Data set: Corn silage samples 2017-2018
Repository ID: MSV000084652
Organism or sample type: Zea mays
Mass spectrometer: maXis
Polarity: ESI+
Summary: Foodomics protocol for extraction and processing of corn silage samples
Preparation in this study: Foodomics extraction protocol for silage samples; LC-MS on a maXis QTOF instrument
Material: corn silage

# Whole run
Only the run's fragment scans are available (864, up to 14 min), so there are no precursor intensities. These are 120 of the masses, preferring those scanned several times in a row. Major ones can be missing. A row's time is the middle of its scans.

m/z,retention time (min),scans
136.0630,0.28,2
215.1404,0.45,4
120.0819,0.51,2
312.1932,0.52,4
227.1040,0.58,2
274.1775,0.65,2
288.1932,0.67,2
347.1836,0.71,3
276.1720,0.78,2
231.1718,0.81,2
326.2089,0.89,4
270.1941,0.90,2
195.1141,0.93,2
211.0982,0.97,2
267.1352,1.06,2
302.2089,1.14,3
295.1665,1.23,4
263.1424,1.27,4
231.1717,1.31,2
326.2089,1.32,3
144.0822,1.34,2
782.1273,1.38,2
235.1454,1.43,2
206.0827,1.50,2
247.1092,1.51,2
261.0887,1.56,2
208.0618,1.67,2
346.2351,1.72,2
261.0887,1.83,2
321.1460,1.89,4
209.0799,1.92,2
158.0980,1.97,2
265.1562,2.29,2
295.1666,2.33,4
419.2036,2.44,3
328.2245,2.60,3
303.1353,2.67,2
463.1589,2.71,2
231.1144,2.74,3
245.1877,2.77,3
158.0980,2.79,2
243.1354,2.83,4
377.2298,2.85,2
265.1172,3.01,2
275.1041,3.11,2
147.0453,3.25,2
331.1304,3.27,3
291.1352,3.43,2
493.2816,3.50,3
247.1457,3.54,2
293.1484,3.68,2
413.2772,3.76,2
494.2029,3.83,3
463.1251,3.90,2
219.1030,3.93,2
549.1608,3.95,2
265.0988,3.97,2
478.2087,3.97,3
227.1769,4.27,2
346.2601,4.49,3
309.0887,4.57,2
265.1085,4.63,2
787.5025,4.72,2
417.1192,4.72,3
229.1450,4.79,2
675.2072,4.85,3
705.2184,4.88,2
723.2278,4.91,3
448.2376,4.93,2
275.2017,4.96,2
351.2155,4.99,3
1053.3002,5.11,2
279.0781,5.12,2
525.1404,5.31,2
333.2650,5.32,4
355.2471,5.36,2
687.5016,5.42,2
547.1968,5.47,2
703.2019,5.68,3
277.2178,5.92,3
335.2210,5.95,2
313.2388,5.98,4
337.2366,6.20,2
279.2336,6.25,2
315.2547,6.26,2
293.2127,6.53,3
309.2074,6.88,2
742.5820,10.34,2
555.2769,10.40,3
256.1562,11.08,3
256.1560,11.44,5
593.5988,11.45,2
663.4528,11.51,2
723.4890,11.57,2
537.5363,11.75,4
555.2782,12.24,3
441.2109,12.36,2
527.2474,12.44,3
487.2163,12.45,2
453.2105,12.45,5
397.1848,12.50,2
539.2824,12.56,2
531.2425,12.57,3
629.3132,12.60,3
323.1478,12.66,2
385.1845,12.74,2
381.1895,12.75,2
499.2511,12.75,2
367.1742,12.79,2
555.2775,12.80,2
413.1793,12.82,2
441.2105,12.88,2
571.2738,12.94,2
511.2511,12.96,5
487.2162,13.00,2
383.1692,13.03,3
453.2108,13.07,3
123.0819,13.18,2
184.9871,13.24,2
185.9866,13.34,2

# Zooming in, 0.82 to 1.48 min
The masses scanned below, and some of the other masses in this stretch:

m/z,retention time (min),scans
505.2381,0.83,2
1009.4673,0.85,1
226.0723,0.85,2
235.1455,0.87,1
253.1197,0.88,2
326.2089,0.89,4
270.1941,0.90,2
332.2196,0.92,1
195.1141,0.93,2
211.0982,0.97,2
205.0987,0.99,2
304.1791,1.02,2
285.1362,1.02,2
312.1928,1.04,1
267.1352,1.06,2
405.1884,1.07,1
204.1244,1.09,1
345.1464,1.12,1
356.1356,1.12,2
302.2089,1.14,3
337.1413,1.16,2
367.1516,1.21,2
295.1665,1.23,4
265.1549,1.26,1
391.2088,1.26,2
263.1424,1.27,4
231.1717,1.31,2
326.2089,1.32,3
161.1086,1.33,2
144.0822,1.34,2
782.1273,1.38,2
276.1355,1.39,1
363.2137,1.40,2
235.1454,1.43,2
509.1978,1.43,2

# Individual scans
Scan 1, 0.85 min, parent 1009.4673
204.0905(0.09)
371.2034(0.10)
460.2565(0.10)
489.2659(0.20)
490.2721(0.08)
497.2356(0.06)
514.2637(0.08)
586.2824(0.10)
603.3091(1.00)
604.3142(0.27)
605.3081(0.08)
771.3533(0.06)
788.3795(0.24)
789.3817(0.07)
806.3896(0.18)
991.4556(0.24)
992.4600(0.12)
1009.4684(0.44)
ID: Losses from the precursor: H2O to 991.4556, C8H13NO5 to 806.3896. No confident formula. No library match.

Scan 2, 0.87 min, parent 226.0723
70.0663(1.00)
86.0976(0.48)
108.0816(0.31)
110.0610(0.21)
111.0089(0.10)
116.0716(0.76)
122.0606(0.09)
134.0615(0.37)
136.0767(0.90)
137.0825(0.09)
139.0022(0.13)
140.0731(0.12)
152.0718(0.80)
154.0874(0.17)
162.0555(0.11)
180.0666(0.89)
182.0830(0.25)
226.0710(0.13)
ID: Ion C10H12NO5+, likely [M+H]+ of C10H11NO5; structure open. Confidence 0.87. Class: Carboxylic acids and derivatives.
Annotated peaks: 70.0663 C4H8N+; 108.0816 C7H10N+; 110.0610 C6H8NO+; 111.0089 C5H3O3+; 122.0606 C7H8NO+; 134.0615 C8H8NO+ (loss of C2H4O4); 136.0767 C8H10NO+ (loss of C2H2O4); 152.0718 C8H10NO2+ (loss of C2H2O3); 154.0874 C8H12NO2+ (loss of C2O3); 162.0555 C9H8NO2+ (loss of CH2O2 + H2O); 180.0666 C9H10NO3+ (loss of CH2O2); 182.0830 C9H12NO3+ (loss of CO2); 226.0710 precursor

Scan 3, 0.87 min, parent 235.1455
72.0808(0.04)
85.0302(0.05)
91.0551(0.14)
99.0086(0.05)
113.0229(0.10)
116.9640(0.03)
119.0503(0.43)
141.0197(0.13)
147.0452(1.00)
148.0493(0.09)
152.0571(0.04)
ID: Ion C13H19N2O2+, likely [M+H]+ of C13H18N2O2; structure open. Confidence 0.97. Class: Cinnamic acids and derivatives.
Annotated peaks: 85.0302 C4H5O2+; 91.0551 C7H7+; 119.0503 C8H7O+; 147.0452 C9H7O2+ (loss of C4H12N2)

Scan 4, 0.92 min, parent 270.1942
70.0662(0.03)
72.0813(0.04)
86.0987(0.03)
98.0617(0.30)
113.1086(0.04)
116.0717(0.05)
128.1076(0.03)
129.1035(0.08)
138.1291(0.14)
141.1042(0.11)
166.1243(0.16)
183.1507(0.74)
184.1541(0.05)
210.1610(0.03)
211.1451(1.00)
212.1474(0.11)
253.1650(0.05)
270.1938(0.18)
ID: Ion C12H24N5O2+, likely [M+H]+ of C12H23N5O2; structure open. Confidence 0.97. Class: Carboxylic acids and derivatives.
Annotated peaks: 98.0617 C5H8NO+; 113.1086 C6H13N2+; 116.0717 C5H10NO2+; 129.1035 C6H13N2O+; 138.1291 C9H16N+; 141.1042 C7H13N2O+; 166.1243 C10H16NO+; 183.1507 C10H19N2O+ (loss of C2H5N3O); 211.1451 C11H19N2O2+ (loss of CH5N3); 270.1938 precursor
Chance of each structure for C12H23N5O2 [M+H]+: cyclo(L-Leu-Arg), CC(C)CC1NC(=O)C(CCCNC(=N)N)NC1=O, p=0.44; CCC(C)C1NC(=O)C(CCCNC(=N)N)NC1=O (in silico), p=0.07; none of these, p=0.49

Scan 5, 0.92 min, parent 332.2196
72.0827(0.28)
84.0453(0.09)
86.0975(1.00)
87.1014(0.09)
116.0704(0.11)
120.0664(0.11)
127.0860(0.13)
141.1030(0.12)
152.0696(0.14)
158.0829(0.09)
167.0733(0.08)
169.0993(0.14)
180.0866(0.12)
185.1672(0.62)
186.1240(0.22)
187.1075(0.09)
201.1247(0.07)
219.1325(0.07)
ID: Ion C15H30N3O5+, likely [M+H]+ of C15H29N3O5; structure open. Confidence 0.77.
Annotated peaks: 84.0453 C4H6NO+; 86.0975 C5H12N+; 120.0664 C4H10NO3+; 141.1030 C7H13N2O+; 158.0829 C7H12NO3+; 169.0993 C8H13N2O2+; 185.1672 C10H21N2O+; 201.1247 C9H17N2O3+
Chance of each structure for C15H29N3O5 [M+H]+: Leu-Val-Thr, CC(C)CC(N)C(=O)NC(C(=O)NC(C(=O)O)C(C)O)C(C)C, p=0.21; Leu-Thr-Val, CC(C)CC(N)C(=O)NC(C(=O)NC(C(=O)O)C(C)C)C(C)O, p=0.15; Leu-Ile-Ser, CCC(C)C(NC(=O)C(N)CC(C)C)C(=O)NC(CO)C(=O)O, p=0.05; none of these, p=0.59

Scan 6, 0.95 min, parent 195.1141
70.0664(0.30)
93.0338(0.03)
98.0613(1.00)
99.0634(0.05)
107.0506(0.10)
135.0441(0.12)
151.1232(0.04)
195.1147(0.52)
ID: Composition C10H15N2O2+; not identified further. Confidence 1.00.
Annotated peaks: 70.0664 C4H8N+; 98.0613 C5H8NO+ (loss of C5H7NO); 107.0506 C7H7O+ (loss of C3H8N2O); 195.1147 precursor

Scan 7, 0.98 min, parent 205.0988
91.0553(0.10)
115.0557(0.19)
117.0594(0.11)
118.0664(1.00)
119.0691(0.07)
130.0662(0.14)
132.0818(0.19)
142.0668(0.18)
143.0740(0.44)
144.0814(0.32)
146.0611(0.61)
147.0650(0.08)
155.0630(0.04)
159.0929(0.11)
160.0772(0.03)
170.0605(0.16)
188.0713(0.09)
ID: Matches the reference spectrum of Tryptophan. Formula C11H12N2O2, ion [M+H]+, structure c1(CC(N)C(=O)O)c[nH]c2ccccc12. Belongs to Organoheterocyclic compounds / Indoles and derivatives.
Annotated peaks: 91.0553 C7H7+; 115.0557 C9H7+ (loss of C2H6N2O2); 117.0594 C8H7N+•; 118.0664 C8H8N+ (loss of C3H5NO2); 130.0662 C9H8N+ indolylmethyl (quinolinium); 132.0818 C9H10N+ (loss of C2H3NO2); 142.0668 C10H8N+ (loss of CH5NO2); 143.0740 C10H9N+•; 144.0814 C10H10N+ (loss of CH3NO2); 146.0611 C9H8NO+ (loss of C2H5NO); 159.0929 C10H11N2+ tryptophan immonium; 170.0605 C11H8NO+ (loss of H2O + NH3); 188.0713 C11H10NO2+ (loss of NH3)

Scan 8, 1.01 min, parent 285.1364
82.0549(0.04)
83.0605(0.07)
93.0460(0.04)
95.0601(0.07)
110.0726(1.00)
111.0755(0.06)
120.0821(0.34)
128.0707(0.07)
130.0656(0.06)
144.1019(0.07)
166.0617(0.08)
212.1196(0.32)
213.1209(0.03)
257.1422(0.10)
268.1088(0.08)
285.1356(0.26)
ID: Composition C15H17N4O2+; not identified further. Confidence 1.00. Class: Carboxylic acids and derivatives.
Annotated peaks: 83.0605 C4H7N2+; 110.0726 C5H8N3+; 120.0821 C8H10N+; 130.0656 C9H8N+; 166.0617 C7H8N3O2+; 212.1196 C13H14N3+ (loss of C2H3NO2); 257.1422 C14H17N4O+ (loss of CO); 268.1088 C15H14N3O2+ (loss of NH3); 285.1356 precursor
Chance of each structure: CYCLO(-HIS-PHE), O=C1NC(Cc2cnc[nH]2)C(=O)NC1Cc1ccccc1 as [M+H]+, p=0.49; Phe-his, NC(Cc1ccccc1)C(=O)NC(Cc1cnc[nH]1)C(=O)O as [M+H-H2O]+, p=0.14; none of these, p=0.37

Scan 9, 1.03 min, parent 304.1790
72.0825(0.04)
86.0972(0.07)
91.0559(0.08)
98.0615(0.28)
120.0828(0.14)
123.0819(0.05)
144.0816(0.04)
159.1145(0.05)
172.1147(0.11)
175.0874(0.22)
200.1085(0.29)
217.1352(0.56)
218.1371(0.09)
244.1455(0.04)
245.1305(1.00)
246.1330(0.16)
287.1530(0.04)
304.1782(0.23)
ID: Likely N=C(N)NCCCC1NC(=O)C(Cc2ccccc2)NC1=O or a close isomer (C15H21N5O2, [M+H]+). Confidence 0.74. Class: Carboxylic acids and derivatives.
Annotated peaks: 86.0972 C5H12N+; 91.0559 C7H7+; 98.0615 C5H8NO+; 120.0828 C8H10N+; 123.0819 C8H11O+; 144.0816 C10H10N+; 159.1145 C7H15N2O2+; 172.1147 C12H14N+; 175.0874 C10H11N2O+; 200.1085 C13H14NO+; 217.1352 C13H17N2O+ (loss of C2H5N3O); 245.1305 C14H17N2O2+ (loss of CH5N3); 287.1530 C15H19N4O2+ (loss of NH3); 304.1782 precursor

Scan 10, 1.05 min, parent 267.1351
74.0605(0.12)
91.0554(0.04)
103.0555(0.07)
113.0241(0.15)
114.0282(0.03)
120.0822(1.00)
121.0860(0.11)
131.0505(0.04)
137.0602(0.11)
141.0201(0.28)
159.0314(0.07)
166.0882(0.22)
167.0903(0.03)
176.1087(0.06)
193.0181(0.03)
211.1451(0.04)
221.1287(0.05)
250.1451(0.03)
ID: Likely H-Thr-Phe-OH, CC(O)C(N)C(=O)NC(Cc1ccccc1)C(=O)O or a close isomer (C13H18N2O4, [M+H]+). Confidence 0.82. Class: Carboxylic acids and derivatives.
Annotated peaks: 74.0605 C3H8NO+; 103.0555 C8H7+; 113.0241 C5H5O3+; 120.0822 C8H10N+; 131.0505 C9H7O+; 137.0602 C8H9O2+; 141.0201 C6H5O4+; 166.0882 C9H12NO2+; 176.1087 C11H14NO+ (loss of C2H5NO3); 211.1451 C11H19N2O2+ (loss of C2O2)

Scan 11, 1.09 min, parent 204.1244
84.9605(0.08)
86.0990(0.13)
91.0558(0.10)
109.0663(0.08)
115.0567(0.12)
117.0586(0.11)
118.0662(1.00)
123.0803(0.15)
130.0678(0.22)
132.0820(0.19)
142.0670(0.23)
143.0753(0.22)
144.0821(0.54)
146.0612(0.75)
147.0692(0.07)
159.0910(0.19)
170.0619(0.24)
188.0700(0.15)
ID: Best ion formula, uncertain: C9H18NO4+. This spectrum alone may not be enough to confirm it. Some main peaks are unassigned, so the spectrum may be mixed.

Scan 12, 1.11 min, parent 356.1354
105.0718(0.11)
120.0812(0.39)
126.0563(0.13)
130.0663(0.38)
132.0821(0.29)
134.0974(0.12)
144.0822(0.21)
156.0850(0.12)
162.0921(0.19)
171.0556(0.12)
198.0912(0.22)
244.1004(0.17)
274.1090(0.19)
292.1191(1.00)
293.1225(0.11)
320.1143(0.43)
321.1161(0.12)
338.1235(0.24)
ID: Ion C16H22NO8+, likely [M+H]+ of C16H21NO8; structure open. Confidence 0.95. Class: Carboxylic acids and derivatives.
Annotated peaks: 105.0718 C8H9+; 120.0812 C8H10N+; 126.0563 C6H8NO2+; 130.0663 C9H8N+; 132.0821 C9H10N+; 134.0974 C9H12N+; 144.0822 C10H10N+; 162.0921 C10H12NO+; 198.0912 C10H14O4+•; 244.1004 C14H14NO3+; 274.1090 C15H16NO4+; 292.1191 C15H18NO5+ (loss of CH2O2 + H2O); 320.1143 C16H18NO6+ (loss of 2 H2O)
Chance of each structure for C16H21NO8 [M+H]+: COC1C(C(=O)NC(Cc2ccccc2)C(=O)O)OC(O)C(O)C1O (in silico), p=0.10; COC1C(O)OC(C(=O)NC(Cc2ccccc2)C(=O)O)C(O)C1O (in silico), p=0.03; none of these, p=0.87

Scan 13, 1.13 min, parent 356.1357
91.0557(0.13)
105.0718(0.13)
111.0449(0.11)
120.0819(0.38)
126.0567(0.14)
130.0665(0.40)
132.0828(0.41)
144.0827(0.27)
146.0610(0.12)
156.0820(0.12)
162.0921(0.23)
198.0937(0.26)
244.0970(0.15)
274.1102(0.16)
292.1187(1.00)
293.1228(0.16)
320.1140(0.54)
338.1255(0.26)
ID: Ion C16H22NO8+, likely [M+H]+ of C16H21NO8; structure open. Confidence 0.96. Class: Carboxylic acids and derivatives.
Annotated peaks: 91.0557 C7H7+; 105.0718 C8H9+; 111.0449 C6H7O2+; 120.0819 C8H10N+; 126.0567 C6H8NO2+; 130.0665 C9H8N+; 132.0828 C9H10N+; 144.0827 C10H10N+; 146.0610 C9H8NO+; 156.0820 C11H10N+; 162.0921 C10H12NO+; 198.0937 C13H12NO+; 244.0970 C11H16O6+•; 274.1102 C15H16NO4+; 292.1187 C15H18NO5+ (loss of CH2O2 + H2O); 320.1140 C16H18NO6+ (loss of 2 H2O); 338.1255 C16H20NO7+ (loss of H2O)
Chance of each structure for C16H21NO8 [M+H]+: COC1C(C(=O)NC(Cc2ccccc2)C(=O)O)OC(O)C(O)C1O (in silico), p=0.10; COC1C(O)OC(C(=O)NC(Cc2ccccc2)C(=O)O)C(O)C1O (in silico), p=0.03; none of these, p=0.87

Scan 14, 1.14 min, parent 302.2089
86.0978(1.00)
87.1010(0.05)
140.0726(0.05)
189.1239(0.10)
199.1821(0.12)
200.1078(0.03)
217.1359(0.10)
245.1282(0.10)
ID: Ion C14H28N3O4+, likely [M+H]+ of C14H27N3O4; structure open. Confidence 0.93.
Annotated peaks: 86.0978 C5H12N+; 140.0726 C7H10NO2+; 189.1239 C8H17N2O3+; 199.1821 C11H23N2O+; 217.1359 C13H17N2O+

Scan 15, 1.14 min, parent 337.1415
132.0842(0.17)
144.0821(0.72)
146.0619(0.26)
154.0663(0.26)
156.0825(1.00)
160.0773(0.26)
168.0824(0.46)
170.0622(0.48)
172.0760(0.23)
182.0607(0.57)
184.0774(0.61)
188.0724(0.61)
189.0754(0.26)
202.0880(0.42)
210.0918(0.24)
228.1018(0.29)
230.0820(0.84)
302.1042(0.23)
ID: Ion C16H21N2O6+, likely [M+H]+ of C16H20N2O6; structure open. Confidence 0.98.
Annotated peaks: 144.0821 C10H10N+; 146.0619 C9H8NO+; 154.0663 C11H8N+; 156.0825 C11H10N+; 160.0773 C10H10NO+; 168.0824 C12H10N+; 170.0622 C11H8NO+; 172.0760 C11H10NO+; 182.0607 C12H8NO+; 184.0774 C12H10NO+; 188.0724 C11H10NO2+; 202.0880 C12H12NO2+; 210.0918 C14H12NO+; 228.1018 C11H16O5+•; 230.0820 C13H12NO3+; 302.1042 C16H16NO5+ (loss of H2O + NH3)
Chance of each structure for C16H20N2O6 [M+H]+: O=C(O)C1Cc2c([nH]c3ccccc23)C(C(O)C(O)C(O)CO)N1, p=0.08; NC(Cc1c(C2OC(CO)C(O)C2O)[nH]c2ccccc12)C(=O)O (in silico), p=0.06; NC(Cc1c(C2OCC(O)C(O)C2O)[nH]c2ccccc12)C(=O)O, p=0.04; none of these, p=0.82

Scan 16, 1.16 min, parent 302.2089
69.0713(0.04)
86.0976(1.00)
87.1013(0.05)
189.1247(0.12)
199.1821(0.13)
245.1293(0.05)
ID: Ion C14H28N3O4+, likely [M+H]+ of C14H27N3O4; structure open. Confidence 0.95.
Annotated peaks: 69.0713 C5H9+; 86.0976 C5H12N+; 189.1247 C8H17N2O3+; 199.1821 C11H23N2O+

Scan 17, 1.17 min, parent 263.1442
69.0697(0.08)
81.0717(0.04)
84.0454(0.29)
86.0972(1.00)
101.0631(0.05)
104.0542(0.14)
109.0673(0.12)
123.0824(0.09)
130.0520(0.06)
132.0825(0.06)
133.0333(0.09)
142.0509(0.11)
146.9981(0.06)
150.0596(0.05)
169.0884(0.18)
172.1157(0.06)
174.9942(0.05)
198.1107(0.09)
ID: Ion C11H23N2O3S+, likely [M+H]+ of C11H22N2O3S; structure open. Confidence 0.99. Class: Carboxylic acids and derivatives.
Annotated peaks: 69.0697 C5H9+; 81.0717 C6H9+; 84.0454 C4H6NO+; 86.0972 C5H12N+; 104.0542 C4H10NS+; 123.0824 C8H11O+; 130.0520 C5H8NO3+; 132.0825 C9H10N+; 133.0333 C5H9O2S+; 142.0509 C6H8NO3+; 150.0596 C5H12NO2S+; 169.0884 C9H13O3+
Chance of each structure for C11H22N2O3S [M+H]+: H-Ile-Met-OH, CCC(C)C(N)C(=O)NC(CCSC)C(=O)O, p=0.05; Leu-met, CSCCC(NC(=O)C(N)CC(C)C)C(=O)O, p=0.05; none of these, p=0.90

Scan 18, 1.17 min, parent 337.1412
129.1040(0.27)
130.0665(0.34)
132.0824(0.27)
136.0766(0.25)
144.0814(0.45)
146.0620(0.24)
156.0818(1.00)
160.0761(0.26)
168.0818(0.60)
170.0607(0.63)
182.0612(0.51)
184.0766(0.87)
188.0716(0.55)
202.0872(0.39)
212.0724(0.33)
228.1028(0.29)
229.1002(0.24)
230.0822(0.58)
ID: C16H21N2O6+ fits the precursor's mass; [M+H]+ of C16H20N2O6. Structure not assigned.
Annotated peaks: 129.1040 C6H13N2O+; 130.0665 C9H8N+; 132.0824 C9H10N+; 136.0766 C8H10NO+; 144.0814 C10H10N+; 146.0620 C9H8NO+; 156.0818 C11H10N+; 160.0761 C10H10NO+; 168.0818 C12H10N+; 170.0607 C11H8NO+; 182.0612 C12H8NO+; 184.0766 C12H10NO+; 188.0716 C11H10NO2+; 202.0872 C12H12NO2+; 212.0724 C13H10NO2+; 228.1028 C14H14NO2+; 229.1002 C13H13N2O2+; 230.0822 C13H12NO3+

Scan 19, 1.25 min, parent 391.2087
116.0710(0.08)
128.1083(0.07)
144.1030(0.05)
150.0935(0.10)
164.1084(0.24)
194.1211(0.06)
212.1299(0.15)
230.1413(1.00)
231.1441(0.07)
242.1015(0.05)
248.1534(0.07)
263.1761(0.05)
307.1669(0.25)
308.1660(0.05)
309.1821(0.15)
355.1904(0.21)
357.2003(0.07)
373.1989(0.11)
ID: Ion C17H31N2O8+, likely [M+H]+ of C17H30N2O8; structure open. Confidence 0.92. Class: Carboxylic acids and derivatives.
Annotated peaks: 116.0710 C5H10NO2+; 128.1083 C7H14NO+; 144.1030 C7H14NO2+; 150.0935 C9H12NO+; 164.1084 C10H14NO+; 212.1299 C11H18NO3+; 230.1413 C11H20NO4+; 263.1761 C15H23N2O2+; 307.1669 C16H23N2O4+; 309.1821 C16H25N2O4+; 355.1904 C17H27N2O6+ (loss of 2 H2O); 373.1989 C17H29N2O7+ (loss of H2O)
Chance of each structure for C17H30N2O8 [M+H]+: CC(C)CC(NCC(=O)C(O)C(O)C(O)CO)C(=O)N1CCCC1C(=O)O (in silico), p=0.17; CCC(C)C(NCC(=O)C(O)C(O)C(O)CO)C(=O)N1CCCC1C(=O)O (in silico), p=0.03; none of these, p=0.80

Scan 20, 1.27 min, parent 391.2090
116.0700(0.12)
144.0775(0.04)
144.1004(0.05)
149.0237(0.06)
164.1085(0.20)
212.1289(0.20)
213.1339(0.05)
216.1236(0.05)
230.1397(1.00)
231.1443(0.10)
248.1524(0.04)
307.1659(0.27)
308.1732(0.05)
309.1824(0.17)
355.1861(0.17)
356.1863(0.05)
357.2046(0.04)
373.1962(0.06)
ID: Ion C17H31N2O8+, likely [M+H]+ of C17H30N2O8; structure open. Confidence 0.91. Class: Carboxylic acids and derivatives.
Annotated peaks: 149.0237 C8H5O3+; 164.1085 C10H14NO+; 212.1289 C11H18NO3+; 216.1236 C10H18NO4+; 230.1397 C11H20NO4+; 248.1524 C11H22NO5+; 308.1732 C13H26NO7+ (loss of C4H5NO); 309.1824 C16H25N2O4+
Chance of each structure for C17H30N2O8 [M+H]+: CC(C)CC(NCC(=O)C(O)C(O)C(O)CO)C(=O)N1CCCC1C(=O)O (in silico), p=0.17; CCC(C)C(NCC(=O)C(O)C(O)C(O)CO)C(=O)N1CCCC1C(=O)O (in silico), p=0.03; none of these, p=0.80

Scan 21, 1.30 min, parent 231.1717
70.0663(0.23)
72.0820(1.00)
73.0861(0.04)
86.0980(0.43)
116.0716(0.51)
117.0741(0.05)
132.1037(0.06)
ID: Ion C11H23N2O3+, likely [M+H]+ of C11H22N2O3; structure open. Confidence 0.99. Class: Carboxylic acids and derivatives.
Annotated peaks: 70.0663 C4H8N+; 72.0820 C4H10N+; 86.0980 C5H12N+; 116.0716 C5H10NO2+; 132.1037 C6H14NO2+ (loss of C5H9NO)

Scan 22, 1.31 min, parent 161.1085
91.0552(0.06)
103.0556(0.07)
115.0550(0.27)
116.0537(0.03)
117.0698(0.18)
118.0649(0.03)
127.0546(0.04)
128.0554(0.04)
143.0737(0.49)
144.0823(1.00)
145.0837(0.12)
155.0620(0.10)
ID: Composition C10H13N2+; not identified further. Confidence 1.00. Class: Indoles and derivatives.
Annotated peaks: 91.0552 C7H7+ (loss of C3H6N2); 103.0556 C8H7+ (loss of C2H6N2); 115.0550 C9H7+ (loss of CH6N2); 117.0698 C9H9+ (loss of CH4N2); 143.0737 C10H9N+•; 144.0823 C10H10N+ (loss of NH3)

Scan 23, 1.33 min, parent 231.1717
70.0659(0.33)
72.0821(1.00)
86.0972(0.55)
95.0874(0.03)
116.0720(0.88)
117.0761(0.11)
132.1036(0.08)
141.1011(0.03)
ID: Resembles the [M+H]+ spectrum of Leucylproline (CC(C)CC(N)C(=O)N1CCCC1C(=O)O, m/z 229.1547); the precursor differs by +H2. 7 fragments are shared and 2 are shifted. That gives C11H22N2O3 ([M+H]+). The link is tentative.
Annotated peaks: 70.0659 C4H8N+; 72.0821 C4H10N+; 86.0972 C5H12N+; 95.0874 C7H11+; 116.0720 C5H10NO2+; 132.1036 C6H14NO2+ (loss of C5H9NO)

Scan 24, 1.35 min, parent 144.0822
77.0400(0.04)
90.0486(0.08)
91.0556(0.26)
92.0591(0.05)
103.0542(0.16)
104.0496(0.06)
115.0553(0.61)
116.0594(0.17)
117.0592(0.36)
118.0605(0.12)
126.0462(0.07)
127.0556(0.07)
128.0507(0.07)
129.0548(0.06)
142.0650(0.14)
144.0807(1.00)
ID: Composition C10H10N+; not identified further. Confidence 1.00. Class: Indoles and derivatives.
Annotated peaks: 77.0400 C6H5+ (loss of C4H5N); 91.0556 C7H7+ (loss of C3H3N); 103.0542 C8H7+ (loss of C2H3N); 104.0496 C7H6N+ (loss of C3H4); 115.0553 C9H7+ (loss of CH3N); 117.0592 C8H7N+•; 127.0556 C10H7+ (loss of NH3); 128.0507 C9H6N+ (loss of CH4); 144.0807 precursor

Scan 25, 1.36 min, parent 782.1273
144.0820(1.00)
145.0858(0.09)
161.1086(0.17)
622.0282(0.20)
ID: Small ions: 161.1086 C10H13N2+, 144.0820 C10H10N+. No confident formula. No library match.

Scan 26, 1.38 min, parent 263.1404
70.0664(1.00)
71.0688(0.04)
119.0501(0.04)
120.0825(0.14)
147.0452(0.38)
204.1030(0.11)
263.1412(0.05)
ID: Composition C14H19N2O3+; not identified further. Confidence 0.99. Class: Carboxylic acids and derivatives.
Annotated peaks: 70.0664 C4H8N+; 120.0825 C8H10N+; 147.0452 C9H7O2+; 204.1030 C12H14NO2+ (loss of C2H5NO); 263.1412 precursor

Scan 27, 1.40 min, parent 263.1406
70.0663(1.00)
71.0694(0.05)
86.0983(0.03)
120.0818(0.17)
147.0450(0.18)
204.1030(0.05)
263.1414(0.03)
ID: Composition C14H19N2O3+; not identified further. Confidence 1.00. Class: Carboxylic acids and derivatives.
Annotated peaks: 70.0663 C4H8N+; 120.0818 C8H10N+; 147.0450 C9H7O2+; 204.1030 C12H14NO2+ (loss of C2H5NO); 263.1414 precursor

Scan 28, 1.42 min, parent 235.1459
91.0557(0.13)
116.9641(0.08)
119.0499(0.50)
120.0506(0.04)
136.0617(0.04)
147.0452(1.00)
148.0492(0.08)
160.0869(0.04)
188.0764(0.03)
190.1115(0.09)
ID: Ion C13H19N2O2+, likely [M+H]+ of C13H18N2O2; structure open. Confidence 0.98. Class: Cinnamic acids and derivatives.
Annotated peaks: 91.0557 C7H7+; 119.0499 C8H7O+; 147.0452 C9H7O2+ (loss of C4H12N2)

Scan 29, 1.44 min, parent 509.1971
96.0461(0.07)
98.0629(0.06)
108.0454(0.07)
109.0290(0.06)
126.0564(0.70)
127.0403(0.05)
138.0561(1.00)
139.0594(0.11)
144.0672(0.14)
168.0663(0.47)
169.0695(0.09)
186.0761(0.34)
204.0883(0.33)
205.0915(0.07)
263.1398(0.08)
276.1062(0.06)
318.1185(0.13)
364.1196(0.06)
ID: Small ions: 144.0672 C6H10NO3+, 126.0564 C6H8NO2+, 96.0461 C5H6NO+. No confident formula. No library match.

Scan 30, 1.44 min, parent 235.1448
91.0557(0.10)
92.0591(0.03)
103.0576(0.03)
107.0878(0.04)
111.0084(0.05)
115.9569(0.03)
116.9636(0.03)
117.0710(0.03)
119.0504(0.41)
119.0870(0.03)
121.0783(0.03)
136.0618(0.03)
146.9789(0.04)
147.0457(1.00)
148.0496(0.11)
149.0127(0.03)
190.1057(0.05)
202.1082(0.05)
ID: Small ions: 91.0557 C7H7+. Candidate ion formulas, none certain: C13H19N2O2+, score 0.45. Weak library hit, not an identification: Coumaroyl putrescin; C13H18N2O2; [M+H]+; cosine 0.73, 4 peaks.

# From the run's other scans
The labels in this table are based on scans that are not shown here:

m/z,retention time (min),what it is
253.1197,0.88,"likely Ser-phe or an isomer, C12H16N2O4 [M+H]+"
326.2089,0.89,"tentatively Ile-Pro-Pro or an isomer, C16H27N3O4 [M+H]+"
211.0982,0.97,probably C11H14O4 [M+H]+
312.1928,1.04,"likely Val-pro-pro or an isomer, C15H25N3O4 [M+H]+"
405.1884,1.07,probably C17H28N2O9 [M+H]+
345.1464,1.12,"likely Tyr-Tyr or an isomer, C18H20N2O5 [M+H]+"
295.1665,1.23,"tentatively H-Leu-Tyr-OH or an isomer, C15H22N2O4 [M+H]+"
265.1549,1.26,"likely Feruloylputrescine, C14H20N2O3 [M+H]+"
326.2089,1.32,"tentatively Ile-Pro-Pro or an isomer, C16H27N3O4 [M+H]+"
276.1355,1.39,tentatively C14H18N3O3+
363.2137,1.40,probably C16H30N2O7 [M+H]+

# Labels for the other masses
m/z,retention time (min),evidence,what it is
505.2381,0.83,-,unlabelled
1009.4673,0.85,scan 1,unlabelled
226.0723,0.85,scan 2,probably C10H11NO5 [M+H]+
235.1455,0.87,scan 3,probably C13H18N2O2 [M+H]+
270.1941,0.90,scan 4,probably C12H23N5O2 [M+H]+
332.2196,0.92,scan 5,probably C15H29N3O5 [M+H]+
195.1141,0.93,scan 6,C10H15N2O2+
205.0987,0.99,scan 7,"putatively Tryptophan, C11H12N2O2 [M+H]+"
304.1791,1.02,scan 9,"likely N=C(N)NCCCC1NC(=O)C(Cc2ccccc2)NC1=O or an isomer, C15H21N5O2 [M+H]+"
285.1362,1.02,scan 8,C15H17N4O2+
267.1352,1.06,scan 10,"likely H-Thr-Phe-OH or an isomer, C13H18N2O4 [M+H]+"
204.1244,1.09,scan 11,tentatively C9H18NO4+ (the spectrum may be mixed)
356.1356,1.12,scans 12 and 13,probably C16H21NO8 [M+H]+
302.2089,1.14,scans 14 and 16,probably C14H27N3O4 [M+H]+
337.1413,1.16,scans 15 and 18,probably C16H20N2O6 [M+H]+
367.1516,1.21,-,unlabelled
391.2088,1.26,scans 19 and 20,probably C17H30N2O8 [M+H]+
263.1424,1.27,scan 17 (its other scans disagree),probably C11H22N2O3S [M+H]+
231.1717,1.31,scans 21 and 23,probably C11H22N2O3 [M+H]+
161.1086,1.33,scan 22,C10H13N2+
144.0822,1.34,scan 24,C10H10N+
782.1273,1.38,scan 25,unlabelled
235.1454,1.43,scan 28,probably C13H18N2O2 [M+H]+
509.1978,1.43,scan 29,unlabelled